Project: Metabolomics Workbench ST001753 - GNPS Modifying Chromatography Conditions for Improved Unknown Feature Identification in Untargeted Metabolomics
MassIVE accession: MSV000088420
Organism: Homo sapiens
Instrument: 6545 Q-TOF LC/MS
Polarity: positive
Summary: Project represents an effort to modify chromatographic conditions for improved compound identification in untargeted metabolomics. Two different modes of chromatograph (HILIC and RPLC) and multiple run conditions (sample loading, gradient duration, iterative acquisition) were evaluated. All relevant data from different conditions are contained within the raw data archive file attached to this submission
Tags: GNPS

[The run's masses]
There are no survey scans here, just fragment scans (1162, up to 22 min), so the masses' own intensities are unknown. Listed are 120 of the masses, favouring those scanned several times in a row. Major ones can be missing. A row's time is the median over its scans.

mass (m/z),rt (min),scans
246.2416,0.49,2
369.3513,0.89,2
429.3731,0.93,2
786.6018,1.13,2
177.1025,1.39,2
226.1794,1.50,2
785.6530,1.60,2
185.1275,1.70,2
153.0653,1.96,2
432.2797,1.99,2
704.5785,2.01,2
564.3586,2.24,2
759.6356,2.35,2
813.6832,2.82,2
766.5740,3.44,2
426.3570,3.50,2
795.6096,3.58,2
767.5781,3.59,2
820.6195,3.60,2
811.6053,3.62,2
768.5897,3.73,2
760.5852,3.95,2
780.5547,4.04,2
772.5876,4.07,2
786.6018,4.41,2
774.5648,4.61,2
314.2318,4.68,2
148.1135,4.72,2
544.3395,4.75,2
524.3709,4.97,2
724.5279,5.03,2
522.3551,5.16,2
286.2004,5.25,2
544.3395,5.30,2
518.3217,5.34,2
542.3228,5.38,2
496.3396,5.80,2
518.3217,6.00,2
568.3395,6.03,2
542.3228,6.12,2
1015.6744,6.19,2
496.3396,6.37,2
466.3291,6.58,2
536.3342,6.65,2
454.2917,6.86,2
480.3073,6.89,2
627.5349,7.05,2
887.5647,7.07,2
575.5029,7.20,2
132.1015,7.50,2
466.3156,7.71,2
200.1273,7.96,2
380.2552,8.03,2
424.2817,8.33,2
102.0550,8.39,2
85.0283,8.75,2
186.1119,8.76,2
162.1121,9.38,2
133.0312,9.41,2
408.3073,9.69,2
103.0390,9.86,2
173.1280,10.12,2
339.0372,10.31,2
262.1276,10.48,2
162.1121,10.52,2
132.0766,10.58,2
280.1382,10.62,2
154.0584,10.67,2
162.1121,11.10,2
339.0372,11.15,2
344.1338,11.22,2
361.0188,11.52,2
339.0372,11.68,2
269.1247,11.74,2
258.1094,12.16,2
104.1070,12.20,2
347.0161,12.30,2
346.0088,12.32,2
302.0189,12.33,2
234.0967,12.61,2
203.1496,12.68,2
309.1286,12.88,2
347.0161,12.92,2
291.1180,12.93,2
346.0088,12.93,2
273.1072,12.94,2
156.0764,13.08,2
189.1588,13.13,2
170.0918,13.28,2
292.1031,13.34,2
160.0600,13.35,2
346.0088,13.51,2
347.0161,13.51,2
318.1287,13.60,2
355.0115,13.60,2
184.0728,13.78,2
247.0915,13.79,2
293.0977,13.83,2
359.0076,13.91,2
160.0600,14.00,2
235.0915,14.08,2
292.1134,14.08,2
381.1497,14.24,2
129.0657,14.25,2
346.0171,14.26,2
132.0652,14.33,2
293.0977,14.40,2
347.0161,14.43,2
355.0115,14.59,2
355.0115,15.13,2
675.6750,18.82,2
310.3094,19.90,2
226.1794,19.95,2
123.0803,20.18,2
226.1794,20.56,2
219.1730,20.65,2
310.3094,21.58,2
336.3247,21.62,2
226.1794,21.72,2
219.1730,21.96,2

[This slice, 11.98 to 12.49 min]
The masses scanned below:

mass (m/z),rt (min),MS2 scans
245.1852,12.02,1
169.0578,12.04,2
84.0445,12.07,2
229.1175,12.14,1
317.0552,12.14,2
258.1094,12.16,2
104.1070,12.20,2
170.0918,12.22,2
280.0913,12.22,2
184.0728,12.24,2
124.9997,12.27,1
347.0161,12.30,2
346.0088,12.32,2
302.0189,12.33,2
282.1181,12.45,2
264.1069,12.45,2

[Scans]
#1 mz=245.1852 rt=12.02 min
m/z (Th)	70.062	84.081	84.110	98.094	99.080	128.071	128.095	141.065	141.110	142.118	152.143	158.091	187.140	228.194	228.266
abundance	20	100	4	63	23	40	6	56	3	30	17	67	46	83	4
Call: Tentative composition C12H25N2O3+.

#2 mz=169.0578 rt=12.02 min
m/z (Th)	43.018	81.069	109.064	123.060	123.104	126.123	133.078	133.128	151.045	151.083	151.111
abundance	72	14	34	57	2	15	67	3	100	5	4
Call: Tentative composition C5H10N2NaO3+. This ion alone may not settle the call.

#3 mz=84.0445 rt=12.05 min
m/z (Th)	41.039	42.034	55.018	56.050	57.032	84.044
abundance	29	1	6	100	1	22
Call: Ion formula C4H6NO+; adduct and structure open.
Peak formulas, by exact mass: 41.039 C3H5+ loss of HNCO; 55.018 C3H3O+ loss of CH3N; 56.050 C3H6N+ loss of CO; 84.044 C4H6NO+ precursor

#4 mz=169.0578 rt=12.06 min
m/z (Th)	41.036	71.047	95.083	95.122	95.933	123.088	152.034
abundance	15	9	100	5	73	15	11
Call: Tentative composition C5H10N2NaO3+. This ion alone may not settle the call. Much of the strong signal is not assigned to this ion.

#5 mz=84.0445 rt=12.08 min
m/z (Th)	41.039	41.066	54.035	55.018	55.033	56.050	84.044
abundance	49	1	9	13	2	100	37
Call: C4H6NO+; most likely C4H5NO as [M+H]+. No structure assigned.
Peak formulas, by exact mass: 41.039 C3H5+ loss of HNCO; 54.035 C3H4N+ loss of CH2O; 55.018 C3H3O+ loss of CH3N; 56.050 C3H6N+ loss of CO; 84.044 C4H6NO+ precursor
Candidates for C4H5NO [M+H]+, with the chance of each: 1H-pyrrol-2-ol, Oc1ccc[nH]1, p=7%; 3-methylideneazetidin-2-one, C=C1CNC1=O, p=5%; allyl isocyanate, C=CCN=C=O, p=4%; none of these, p=84%

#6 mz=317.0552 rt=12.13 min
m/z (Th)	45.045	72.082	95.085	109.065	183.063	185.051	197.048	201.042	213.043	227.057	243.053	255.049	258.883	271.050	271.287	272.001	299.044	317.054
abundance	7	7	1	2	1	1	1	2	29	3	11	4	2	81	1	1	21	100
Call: Losses from the precursor: H2O to 299.044, CH2O2 to 271.050. Tentative formulas, best first: C10H13N4O6S+, score 0.25. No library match.

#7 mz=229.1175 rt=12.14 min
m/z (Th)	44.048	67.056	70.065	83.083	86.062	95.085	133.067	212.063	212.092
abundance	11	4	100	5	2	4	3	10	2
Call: C10H17N2O4+; most likely C10H16N2O4 as [M+H]+. No structure assigned. Likely class: Carboxylic acids and derivatives.
Peak formulas, by exact mass: 70.065 C4H8N+; 95.085 C7H11+

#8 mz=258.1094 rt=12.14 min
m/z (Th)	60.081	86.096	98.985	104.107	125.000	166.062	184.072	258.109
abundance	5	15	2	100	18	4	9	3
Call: C8H20NO6P, seen as [M+H]+. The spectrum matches Glycero-3-phosphocholine, C[N+](C)(C)CCOP(=O)([O-])OCC(O)CO (MSI level 2). No standard was run, so an isomer is possible. Compound class: Lipids and lipid-like molecules > Glycerophospholipids.
Peak formulas, by exact mass: 60.081 C3H10N+; 86.096 C5H12N+; 98.985 H4O4P+; 104.107 C5H14NO+; 125.000 C2H6O4P+; 166.062 C5H13NO3P+ loss of C3H8O3; 258.109 C8H21NO6P+ precursor

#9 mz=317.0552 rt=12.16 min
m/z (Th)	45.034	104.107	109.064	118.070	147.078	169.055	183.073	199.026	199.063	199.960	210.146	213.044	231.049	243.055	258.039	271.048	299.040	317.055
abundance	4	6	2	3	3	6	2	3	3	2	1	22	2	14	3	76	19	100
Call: Losses from the precursor: C2H2O3 to 243.055. By mass alone: 104.107 C5H14NO+, 45.034 C2H5O+. No confident formula. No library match.

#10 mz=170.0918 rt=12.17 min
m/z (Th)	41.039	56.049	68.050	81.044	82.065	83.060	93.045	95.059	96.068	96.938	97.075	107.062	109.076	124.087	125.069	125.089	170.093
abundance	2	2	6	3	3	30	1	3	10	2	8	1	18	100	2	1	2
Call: [M+H]+ of C7H11N3O2, probably 1-Methyl-L-histidine, Cn1cnc(CC(N)C(=O)O)c1. Likely class: Carboxylic acids and derivatives.
Peak formulas, by exact mass: 68.050 C4H6N+; 83.060 C4H7N2+ (piece *c1cn(C)cn1); 97.075 C5H9N2+ (piece *Cc1cn(C)cn1); 109.076 C6H9N2+ loss of CH3NO2; 124.087 C6H10N3+ loss of CH2O2; 170.093 C7H12N3O2+ precursor
Candidates for C7H11N3O2 [M+H]+, with the chance of each: 1-Methyl-L-histidine, Cn1cnc(CC(N)C(=O)O)c1, p=88%; none of these, p=12%

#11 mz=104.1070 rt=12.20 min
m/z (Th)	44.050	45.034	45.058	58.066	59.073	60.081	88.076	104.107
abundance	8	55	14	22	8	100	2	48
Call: [M]+, C5H14NO, C[N+](C)(C)CCO, Choline [level 2]. (Organic nitrogen compounds > Organonitrogen compounds).
Peak formulas, by exact mass: 45.034 C2H5O+ loss of C3H9N; 58.066 C3H8N+ dimethyliminium; 60.081 C3H10N+ protonated trimethylamine; 104.107 C5H14NO+ precursor

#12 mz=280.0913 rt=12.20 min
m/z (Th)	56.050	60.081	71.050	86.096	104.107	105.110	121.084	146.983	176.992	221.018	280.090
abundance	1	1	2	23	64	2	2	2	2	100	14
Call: Comes out with scan 8, and the two masses fit one molecule, C8H20NO6P, as [M+H]+ there and [M+Na]+ here. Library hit: Glycero-3-phosphocholine; C8H20NO6P; [M+Na]+; C[N+](C)(C)CCOP(=O)([O-])OCC(O)CO. Stereochemistry is not determined. Belongs to Lipids and lipid-like molecules > Glycerophospholipids.
Peak formulas, by exact mass: 60.081 C3H10N+ protonated trimethylamine; 86.096 C5H12N+; 104.107 C5H14NO+ choline; 176.992 C3H7NaO5P+; 221.018 C5H11NaO6P+ (piece *CCOP(=O)([O-])OCC(O)CO); 280.090 C8H20NNaO6P+ precursor

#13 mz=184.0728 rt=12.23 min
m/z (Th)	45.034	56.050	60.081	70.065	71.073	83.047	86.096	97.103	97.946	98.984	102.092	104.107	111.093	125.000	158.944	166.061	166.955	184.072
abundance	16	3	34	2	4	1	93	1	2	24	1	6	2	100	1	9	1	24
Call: Ion formula C5H15NO4P+; adduct and structure open.
Peak formulas, by exact mass: 60.081 C3H10N+; 86.096 C5H12N+ loss of H3PO4; 98.984 H4O4P+ loss of C5H11N; 104.107 C5H14NO+ loss of HPO3; 125.000 C2H6O4P+ loss of C3H9N; 184.072 C5H15NO4P+ precursor

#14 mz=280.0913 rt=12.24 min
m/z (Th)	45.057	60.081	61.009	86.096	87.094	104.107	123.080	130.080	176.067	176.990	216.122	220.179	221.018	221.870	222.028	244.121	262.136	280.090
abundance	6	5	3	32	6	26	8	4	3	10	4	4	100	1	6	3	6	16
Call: Appears at about the same time as scan 8, and the two masses fit one molecule, C8H20NO6P, as [M+H]+ there and [M+Na]+ here. [M+Na]+ of C8H20NO6P, probably Glycero-3-phosphocholine, C[N+](C)(C)CCOP(=O)([O-])OCC(O)CO. Likely class: Glycerophospholipids.
Peak formulas, by exact mass: 60.081 C3H10N+ protonated trimethylamine; 86.096 C5H12N+; 104.107 C5H14NO+ choline; 123.080 C8H11O+; 221.018 C5H11NaO6P+ (piece *CCOP(=O)([O-])OCC(O)CO); 280.090 C8H20NNaO6P+ precursor
Candidates for C8H20NO6P [M+Na]+, with the chance of each: Glycero-3-phosphocholine, C[N+](C)(C)CCOP(=O)([O-])OCC(O)CO, p=70%; beta-glycerylphosphocholine, C[N+](C)(C)CCOP(=O)([O-])OC(CO)CO, p=7%; none of these, p=23%

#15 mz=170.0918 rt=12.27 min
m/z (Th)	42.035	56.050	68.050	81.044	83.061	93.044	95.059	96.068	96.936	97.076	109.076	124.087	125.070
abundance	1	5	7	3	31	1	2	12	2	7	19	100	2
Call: [M+H]+ of C7H11N3O2, probably 1-Methyl-L-histidine, Cn1cnc(CC(N)C(=O)O)c1. Likely class: Carboxylic acids and derivatives.
Peak formulas, by exact mass: 68.050 C4H6N+; 83.061 C4H7N2+ (piece *c1cn(C)cn1); 97.076 C5H9N2+ (piece *Cc1cn(C)cn1); 109.076 C6H9N2+ loss of CH3NO2; 124.087 C6H10N3+ loss of CH2O2
Candidates for C7H11N3O2 [M+H]+, with the chance of each: 1-Methyl-L-histidine, Cn1cnc(CC(N)C(=O)O)c1, p=88%; none of these, p=12%

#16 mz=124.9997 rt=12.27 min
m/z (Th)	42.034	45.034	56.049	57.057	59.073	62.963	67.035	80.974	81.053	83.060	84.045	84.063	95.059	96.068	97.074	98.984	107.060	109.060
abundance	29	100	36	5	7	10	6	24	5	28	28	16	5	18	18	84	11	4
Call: Ion formula C2H6O4P+; adduct and structure open. May be an in-source fragment.
Peak formulas, by exact mass: 45.034 C2H5O+ loss of HPO3; 80.974 H2O3P+ loss of C2H4O; 98.984 H4O4P+ loss of C2H2

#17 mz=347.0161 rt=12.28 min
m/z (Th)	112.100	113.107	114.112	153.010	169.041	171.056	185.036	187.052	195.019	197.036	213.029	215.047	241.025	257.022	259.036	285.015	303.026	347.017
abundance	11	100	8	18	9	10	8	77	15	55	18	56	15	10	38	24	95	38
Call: Losses from the precursor: CO2 to 303.026. By mass alone: 113.107 C6H13N2+. No confident formula. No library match.

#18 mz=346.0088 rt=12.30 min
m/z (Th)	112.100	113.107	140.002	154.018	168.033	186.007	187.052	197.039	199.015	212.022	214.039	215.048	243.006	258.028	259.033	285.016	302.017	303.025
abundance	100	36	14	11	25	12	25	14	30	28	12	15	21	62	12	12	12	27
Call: By mass alone: 113.107 C6H13N2+. No confident formula. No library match.

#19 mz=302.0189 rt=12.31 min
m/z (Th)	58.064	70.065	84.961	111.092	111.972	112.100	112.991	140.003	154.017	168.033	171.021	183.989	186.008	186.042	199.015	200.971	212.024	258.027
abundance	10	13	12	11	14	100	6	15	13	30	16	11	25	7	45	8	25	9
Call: By mass alone: 70.065 C4H8N+, 58.064 C3H8N+. No confident formula. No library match.

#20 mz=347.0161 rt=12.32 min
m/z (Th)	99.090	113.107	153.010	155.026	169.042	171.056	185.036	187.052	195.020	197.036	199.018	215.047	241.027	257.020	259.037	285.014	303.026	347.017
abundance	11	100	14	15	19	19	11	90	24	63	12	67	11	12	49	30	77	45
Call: Losses from the precursor: CO2 to 303.026. By mass alone: 113.107 C6H13N2+. No confident formula. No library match.

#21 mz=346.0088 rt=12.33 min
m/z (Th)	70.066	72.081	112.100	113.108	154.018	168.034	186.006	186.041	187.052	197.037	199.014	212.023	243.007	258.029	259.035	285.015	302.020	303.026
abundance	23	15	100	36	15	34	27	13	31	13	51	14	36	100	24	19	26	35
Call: Losses from the precursor: CO2 to 302.020. By mass alone: 113.108 C6H13N2+, 72.081 C4H10N+, 70.066 C4H8N+. No confident formula. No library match.

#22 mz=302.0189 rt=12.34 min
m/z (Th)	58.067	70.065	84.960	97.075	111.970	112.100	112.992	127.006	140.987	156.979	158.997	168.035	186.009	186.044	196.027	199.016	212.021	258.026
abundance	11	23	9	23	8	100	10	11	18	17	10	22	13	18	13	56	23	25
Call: By mass alone: 70.065 C4H8N+. No confident formula. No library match.

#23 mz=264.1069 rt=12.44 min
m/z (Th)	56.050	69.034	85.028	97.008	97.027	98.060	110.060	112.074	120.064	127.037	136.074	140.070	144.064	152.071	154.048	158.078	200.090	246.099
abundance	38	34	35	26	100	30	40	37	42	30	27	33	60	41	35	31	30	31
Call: Tentative composition C10H18NO7+.
Peak formulas, by exact mass: 56.050 C3H6N+; 69.034 C4H5O+; 85.028 C4H5O2+; 97.027 C5H5O2+; 98.060 C5H8NO+; 110.060 C6H8NO+; 120.064 C4H10NO3+; 140.070 C7H10NO2+; 152.071 C8H10NO2+

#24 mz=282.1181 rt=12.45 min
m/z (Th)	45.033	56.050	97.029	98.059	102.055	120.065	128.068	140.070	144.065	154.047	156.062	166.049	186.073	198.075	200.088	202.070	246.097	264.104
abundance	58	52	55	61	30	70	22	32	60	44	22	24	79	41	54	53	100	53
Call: C10H20NO8+; most likely C10H19NO8 as [M+H]+. No structure assigned.
Peak formulas, by exact mass: 45.033 C2H5O+; 56.050 C3H6N+; 97.029 C5H5O2+; 98.059 C5H8NO+; 102.055 C4H8NO2+; 120.065 C4H10NO3+; 140.070 C7H10NO2+; 144.065 C6H10NO3+; 166.049 C8H8NO3+; 198.075 C9H12NO4+; 202.070 C8H12NO5+; 246.097 C10H16NO6+ loss of 2 H2O
Candidates for C10H19NO8 [M+H]+, with the chance of each: CC(O)C(NCC1(O)OCC(O)C(O)C1O)C(=O)O, p=9%; CC(O)C(NCC(=O)C(O)C(O)C(O)CO)C(=O)O, p=6%; CC(O)C(NC(C=O)C(O)C(O)C(O)CO)C(=O)O (in silico), p=6%; N-(1-Deoxy-1-fructosyl)threonine, CC(O)C(NCC1(O)OC(CO)C(O)C1O)C(=O)O, p=4%; none of these, p=75%

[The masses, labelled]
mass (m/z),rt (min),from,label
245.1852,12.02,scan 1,tentatively C12H25N2O3+
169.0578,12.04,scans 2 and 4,tentatively C5H10N2NaO3+
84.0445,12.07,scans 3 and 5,probably C4H5NO [M+H]+
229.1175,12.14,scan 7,probably C10H16N2O4 [M+H]+
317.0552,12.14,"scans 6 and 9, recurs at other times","unlabelled (perhaps background, or a peak's tail)"
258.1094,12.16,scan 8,"putatively Glycero-3-phosphocholine, C8H20NO6P [M+H]+"
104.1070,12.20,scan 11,"putatively Choline, C5H14NO [M]+"
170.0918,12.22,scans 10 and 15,"likely 1-Methyl-L-histidine, C7H11N3O2 [M+H]+"
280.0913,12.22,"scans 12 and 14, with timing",probably [M+Na]+ of the molecule that gives 258.1094 (putatively Glycero-3-phosphocholine)
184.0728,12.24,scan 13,C5H15NO4P+
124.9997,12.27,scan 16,probably C2H6O4P+
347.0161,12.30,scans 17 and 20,unlabelled
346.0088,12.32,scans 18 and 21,unlabelled
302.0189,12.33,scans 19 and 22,unlabelled
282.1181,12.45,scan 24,probably C10H19NO8 [M+H]+
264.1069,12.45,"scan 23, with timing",probably [M+H-H2O]+ of the molecule that gives 282.1181 (C10H19NO8)

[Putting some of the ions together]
- At 12.16 min, 2 masses probably come from one molecule, putatively Glycero-3-phosphocholine (C8H20NO6P): 258.1094 [M+H]+ and 280.0913 [M+Na]+.
- At 12.45 min, 2 masses probably come from one molecule, C10H19NO8: 282.1181 [M+H]+ and 264.1069 [M+H-H2O]+.